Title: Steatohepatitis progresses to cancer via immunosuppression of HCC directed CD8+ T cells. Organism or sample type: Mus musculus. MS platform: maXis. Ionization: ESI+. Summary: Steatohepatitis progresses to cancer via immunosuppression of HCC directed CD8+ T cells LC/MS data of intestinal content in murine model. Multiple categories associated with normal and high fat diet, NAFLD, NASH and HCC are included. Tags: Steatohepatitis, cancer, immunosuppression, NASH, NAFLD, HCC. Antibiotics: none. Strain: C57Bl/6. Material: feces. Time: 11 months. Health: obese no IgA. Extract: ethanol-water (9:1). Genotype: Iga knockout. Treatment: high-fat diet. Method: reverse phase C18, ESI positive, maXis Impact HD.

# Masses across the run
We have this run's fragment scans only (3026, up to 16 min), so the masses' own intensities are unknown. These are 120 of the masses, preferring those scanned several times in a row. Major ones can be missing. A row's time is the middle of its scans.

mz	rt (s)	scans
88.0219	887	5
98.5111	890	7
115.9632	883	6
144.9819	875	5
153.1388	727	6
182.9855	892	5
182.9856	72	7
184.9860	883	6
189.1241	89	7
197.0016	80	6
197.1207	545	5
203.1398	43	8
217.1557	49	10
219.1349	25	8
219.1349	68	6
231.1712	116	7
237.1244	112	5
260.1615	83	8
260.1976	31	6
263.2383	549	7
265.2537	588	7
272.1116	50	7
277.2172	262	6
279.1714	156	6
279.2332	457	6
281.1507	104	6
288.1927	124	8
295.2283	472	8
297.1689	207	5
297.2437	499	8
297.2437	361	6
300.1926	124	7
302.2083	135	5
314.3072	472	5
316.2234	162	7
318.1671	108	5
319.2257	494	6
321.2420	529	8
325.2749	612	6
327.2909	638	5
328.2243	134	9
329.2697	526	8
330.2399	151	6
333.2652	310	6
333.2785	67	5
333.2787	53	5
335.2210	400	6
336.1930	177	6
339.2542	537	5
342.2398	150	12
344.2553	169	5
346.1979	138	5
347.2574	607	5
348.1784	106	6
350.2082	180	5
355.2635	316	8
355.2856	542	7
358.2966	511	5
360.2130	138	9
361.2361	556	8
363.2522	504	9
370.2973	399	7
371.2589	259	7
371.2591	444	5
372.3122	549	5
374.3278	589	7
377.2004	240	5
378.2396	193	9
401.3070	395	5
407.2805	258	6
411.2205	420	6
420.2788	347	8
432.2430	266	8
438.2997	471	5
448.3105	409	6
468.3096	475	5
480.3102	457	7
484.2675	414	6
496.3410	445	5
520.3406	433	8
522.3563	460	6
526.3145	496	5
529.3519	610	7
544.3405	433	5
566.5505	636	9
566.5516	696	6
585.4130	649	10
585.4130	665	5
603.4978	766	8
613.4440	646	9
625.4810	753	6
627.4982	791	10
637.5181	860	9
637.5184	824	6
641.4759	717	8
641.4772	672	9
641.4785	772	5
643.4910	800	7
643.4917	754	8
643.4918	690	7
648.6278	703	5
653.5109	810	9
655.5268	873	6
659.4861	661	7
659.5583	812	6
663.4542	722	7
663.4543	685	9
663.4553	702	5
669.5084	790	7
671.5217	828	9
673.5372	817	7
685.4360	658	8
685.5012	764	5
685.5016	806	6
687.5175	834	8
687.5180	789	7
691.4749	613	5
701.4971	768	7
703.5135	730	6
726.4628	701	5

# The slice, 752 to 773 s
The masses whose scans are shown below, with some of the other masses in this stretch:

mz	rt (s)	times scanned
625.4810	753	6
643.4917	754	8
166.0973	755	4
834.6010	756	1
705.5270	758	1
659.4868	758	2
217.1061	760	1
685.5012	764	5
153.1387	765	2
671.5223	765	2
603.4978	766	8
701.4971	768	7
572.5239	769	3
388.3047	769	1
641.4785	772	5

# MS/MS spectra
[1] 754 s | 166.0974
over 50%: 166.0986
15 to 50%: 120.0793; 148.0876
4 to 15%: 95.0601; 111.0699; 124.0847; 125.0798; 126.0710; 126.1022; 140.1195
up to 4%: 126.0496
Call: [M+H]+ of C8H11N3O; best candidate, uncertain: N-[2-(1H-imidazol-5-yl)ethyl]prop-2-enamide, C=CC(=O)NCCc1cnc[nH]1.

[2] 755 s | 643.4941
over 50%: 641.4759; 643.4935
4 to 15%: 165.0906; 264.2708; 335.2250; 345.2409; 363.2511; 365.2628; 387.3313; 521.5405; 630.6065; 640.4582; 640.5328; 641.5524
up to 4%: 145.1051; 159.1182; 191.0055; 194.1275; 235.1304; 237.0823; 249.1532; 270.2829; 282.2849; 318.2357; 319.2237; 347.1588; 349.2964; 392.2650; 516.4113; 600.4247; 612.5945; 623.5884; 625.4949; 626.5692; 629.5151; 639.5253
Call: Ion formula probably C38H68NaO6+. A better scan would help confirm this.

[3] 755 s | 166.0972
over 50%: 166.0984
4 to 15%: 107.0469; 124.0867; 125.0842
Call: Likely formula C8H11N3O ([M+H]+, ion C8H12N3O+). A better scan would help confirm this. Estimated probability 0.80.
Peak formulas, by exact mass:
  166.0984 = precursor
  124.0867 = C6H10N3+ (C2H2O lost)
  107.0469 = C5H5N3+•

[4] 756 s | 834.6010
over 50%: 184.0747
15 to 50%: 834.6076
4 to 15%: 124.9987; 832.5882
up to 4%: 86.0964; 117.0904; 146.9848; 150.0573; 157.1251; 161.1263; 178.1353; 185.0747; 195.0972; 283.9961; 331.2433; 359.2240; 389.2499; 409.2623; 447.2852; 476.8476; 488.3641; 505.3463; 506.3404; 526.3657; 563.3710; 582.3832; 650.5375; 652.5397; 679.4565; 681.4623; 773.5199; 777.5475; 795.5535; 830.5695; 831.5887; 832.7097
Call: [M+H]+ of PC 40:6, C48H84NO8P (rule-based lipid annotation).

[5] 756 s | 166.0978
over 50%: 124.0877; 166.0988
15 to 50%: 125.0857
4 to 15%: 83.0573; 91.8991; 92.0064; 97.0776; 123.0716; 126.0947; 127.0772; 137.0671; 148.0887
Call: Likely formula C8H11N3O ([M+H]+, ion C8H12N3O+). A better scan would help confirm this. Estimated probability 0.88.
Peak formulas, by exact mass:
  166.0988 = precursor
  124.0877 = C6H10N3+ (C2H2O lost)

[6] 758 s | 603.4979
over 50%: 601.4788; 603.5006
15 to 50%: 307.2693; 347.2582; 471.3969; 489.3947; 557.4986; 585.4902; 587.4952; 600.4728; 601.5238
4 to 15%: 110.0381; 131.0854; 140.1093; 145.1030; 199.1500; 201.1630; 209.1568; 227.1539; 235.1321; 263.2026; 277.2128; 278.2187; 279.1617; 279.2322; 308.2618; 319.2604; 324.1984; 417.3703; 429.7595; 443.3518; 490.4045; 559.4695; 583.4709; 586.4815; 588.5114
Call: Ion formula probably C38H67O5+.

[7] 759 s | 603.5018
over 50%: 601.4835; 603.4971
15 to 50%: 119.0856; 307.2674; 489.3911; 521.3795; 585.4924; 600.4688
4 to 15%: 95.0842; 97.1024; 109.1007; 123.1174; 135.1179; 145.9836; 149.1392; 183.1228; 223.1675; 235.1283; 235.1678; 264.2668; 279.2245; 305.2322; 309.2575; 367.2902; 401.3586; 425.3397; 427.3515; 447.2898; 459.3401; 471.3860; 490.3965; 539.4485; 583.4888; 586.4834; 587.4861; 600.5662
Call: Ion formula probably C38H67O5+.

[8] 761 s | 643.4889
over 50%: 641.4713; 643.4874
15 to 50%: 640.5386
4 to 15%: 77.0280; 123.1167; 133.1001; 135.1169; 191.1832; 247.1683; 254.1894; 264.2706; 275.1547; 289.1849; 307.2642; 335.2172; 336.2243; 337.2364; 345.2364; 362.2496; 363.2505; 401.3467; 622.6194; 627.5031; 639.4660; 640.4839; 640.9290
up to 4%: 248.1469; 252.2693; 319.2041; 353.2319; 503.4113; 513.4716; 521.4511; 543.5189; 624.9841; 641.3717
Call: Ion formula probably C38H68NaO6+. A better scan would help confirm this.

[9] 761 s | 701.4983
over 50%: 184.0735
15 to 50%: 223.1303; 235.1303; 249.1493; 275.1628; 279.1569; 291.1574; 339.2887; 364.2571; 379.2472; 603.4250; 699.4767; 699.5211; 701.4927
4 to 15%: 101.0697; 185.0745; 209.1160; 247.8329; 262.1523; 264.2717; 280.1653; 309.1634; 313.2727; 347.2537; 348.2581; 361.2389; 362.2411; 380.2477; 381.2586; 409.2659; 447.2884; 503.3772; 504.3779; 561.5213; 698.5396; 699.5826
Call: Tentative formulas, best first: C40H70NaO8+, score 0.12. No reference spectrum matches.

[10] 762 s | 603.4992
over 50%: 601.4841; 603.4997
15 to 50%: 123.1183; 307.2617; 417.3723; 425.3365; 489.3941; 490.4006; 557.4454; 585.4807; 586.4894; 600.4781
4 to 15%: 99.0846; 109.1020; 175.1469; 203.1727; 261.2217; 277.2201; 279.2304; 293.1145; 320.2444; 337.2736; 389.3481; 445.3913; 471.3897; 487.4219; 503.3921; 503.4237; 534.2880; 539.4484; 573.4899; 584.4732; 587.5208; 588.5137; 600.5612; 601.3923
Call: Ion formula probably C38H67O5+.

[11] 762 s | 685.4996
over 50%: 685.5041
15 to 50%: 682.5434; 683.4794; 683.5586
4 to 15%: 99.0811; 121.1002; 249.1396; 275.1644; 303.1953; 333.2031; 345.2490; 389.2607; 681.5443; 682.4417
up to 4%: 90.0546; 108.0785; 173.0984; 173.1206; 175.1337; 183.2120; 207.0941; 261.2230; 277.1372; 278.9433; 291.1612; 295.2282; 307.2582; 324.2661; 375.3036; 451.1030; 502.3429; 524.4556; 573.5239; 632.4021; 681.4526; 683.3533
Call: Low-mass fragments fit 99.0811 C6H11O+, 90.0546 C3H8NO2+. No confident formula. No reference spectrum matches.

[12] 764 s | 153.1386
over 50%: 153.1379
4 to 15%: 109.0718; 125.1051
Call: Ion formula probably C9H17N2+. A better scan would help confirm this.

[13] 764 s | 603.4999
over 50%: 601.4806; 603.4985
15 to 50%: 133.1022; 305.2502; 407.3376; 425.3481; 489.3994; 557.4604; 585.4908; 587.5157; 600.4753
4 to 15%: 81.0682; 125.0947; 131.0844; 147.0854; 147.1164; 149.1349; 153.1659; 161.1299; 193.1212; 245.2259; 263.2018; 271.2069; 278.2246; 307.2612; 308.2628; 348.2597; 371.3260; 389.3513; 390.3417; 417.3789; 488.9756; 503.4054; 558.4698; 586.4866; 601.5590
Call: Ion formula probably C38H67O5+.

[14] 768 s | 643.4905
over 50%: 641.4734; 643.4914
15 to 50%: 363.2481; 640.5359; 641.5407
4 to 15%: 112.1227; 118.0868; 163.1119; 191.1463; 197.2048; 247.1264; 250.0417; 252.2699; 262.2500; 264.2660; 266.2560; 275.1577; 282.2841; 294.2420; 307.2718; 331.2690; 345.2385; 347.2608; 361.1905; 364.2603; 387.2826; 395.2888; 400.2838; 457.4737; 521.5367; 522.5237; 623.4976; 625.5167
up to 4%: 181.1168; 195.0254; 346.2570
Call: Ion formula probably C38H68NaO6+. A better scan would help confirm this.

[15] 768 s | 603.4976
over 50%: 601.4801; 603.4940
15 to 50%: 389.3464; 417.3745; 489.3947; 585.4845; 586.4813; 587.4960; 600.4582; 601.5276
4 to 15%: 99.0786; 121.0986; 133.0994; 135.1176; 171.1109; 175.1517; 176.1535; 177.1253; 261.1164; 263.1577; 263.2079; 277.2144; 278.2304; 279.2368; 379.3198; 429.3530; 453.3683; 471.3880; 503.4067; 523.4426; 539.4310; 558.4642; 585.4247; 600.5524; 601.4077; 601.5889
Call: Ion formula probably C38H67O5+.

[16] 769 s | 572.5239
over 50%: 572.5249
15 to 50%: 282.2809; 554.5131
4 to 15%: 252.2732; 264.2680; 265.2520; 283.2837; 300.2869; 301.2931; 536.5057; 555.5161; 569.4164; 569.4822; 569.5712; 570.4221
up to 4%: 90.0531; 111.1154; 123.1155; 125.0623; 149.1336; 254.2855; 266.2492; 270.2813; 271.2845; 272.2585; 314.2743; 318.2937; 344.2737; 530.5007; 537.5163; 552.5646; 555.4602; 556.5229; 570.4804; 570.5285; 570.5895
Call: The ion is C34H70NO5+. A better scan would help confirm this. Estimated probability 0.95.
Peak formulas, by exact mass:
  572.5249 = precursor
  554.5131 = C34H68NO4+ (H2O lost)
  536.5057 = C34H66NO3+ (2 H2O lost)
  282.2809 = C18H36NO+
  272.2585 = C16H34NO2+
  265.2520 = C18H33O+
  264.2680 = C18H34N+
  254.2855 = C17H36N+

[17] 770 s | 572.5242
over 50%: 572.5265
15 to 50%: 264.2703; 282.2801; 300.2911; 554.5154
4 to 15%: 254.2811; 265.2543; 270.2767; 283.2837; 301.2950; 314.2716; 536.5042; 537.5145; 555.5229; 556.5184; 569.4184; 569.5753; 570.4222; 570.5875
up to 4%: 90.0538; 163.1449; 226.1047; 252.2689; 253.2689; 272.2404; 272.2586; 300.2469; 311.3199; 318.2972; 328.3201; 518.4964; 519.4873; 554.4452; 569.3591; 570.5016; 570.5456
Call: Tentatively the lipid Cer 34:0;O4 (C34H69NO5, [M+H]+). Estimated probability 0.52.
Peak formulas, by exact mass:
  572.5265 = precursor
  554.5154 = C34H68NO4+ (H2O lost)
  536.5042 = C34H66NO3+ (2 H2O lost)
  518.4964 = C34H64NO2+ (3 H2O lost)
  328.3201 = C20H42NO2+
  300.2911 = C18H38NO2+
  282.2801 = C18H36NO+
  272.2586 = C16H34NO2+
  265.2543 = C18H33O+
  264.2703 = C18H34N+
  252.2689 = C17H34N+
  90.0538 = C3H8NO2+

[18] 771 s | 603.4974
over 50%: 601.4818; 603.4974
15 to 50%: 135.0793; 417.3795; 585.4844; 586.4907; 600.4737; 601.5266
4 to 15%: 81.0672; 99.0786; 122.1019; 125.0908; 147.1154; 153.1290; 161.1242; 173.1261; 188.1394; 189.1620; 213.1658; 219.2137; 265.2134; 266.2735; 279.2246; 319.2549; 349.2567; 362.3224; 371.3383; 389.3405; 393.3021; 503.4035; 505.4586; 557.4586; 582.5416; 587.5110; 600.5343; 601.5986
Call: Ion formula probably C38H67O5+.

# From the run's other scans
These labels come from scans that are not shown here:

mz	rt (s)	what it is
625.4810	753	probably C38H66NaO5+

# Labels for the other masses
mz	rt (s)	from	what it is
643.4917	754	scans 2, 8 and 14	tentatively C38H68NaO6+
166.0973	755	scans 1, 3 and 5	tentatively N-[2-(1H-imidazol-5-yl)ethyl]prop-2-enamide, C8H11N3O [M+H]+
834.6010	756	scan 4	PC 40:6, C48H84NO8P [M+H]+
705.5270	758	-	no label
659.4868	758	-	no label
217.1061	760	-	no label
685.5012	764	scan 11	no label
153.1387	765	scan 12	tentatively C9H17N2+
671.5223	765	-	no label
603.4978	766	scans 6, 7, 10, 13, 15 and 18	tentatively C38H67O5+
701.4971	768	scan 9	no label
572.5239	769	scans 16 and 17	tentatively Cer 34:0;O4, C34H69NO5 [M+H]+
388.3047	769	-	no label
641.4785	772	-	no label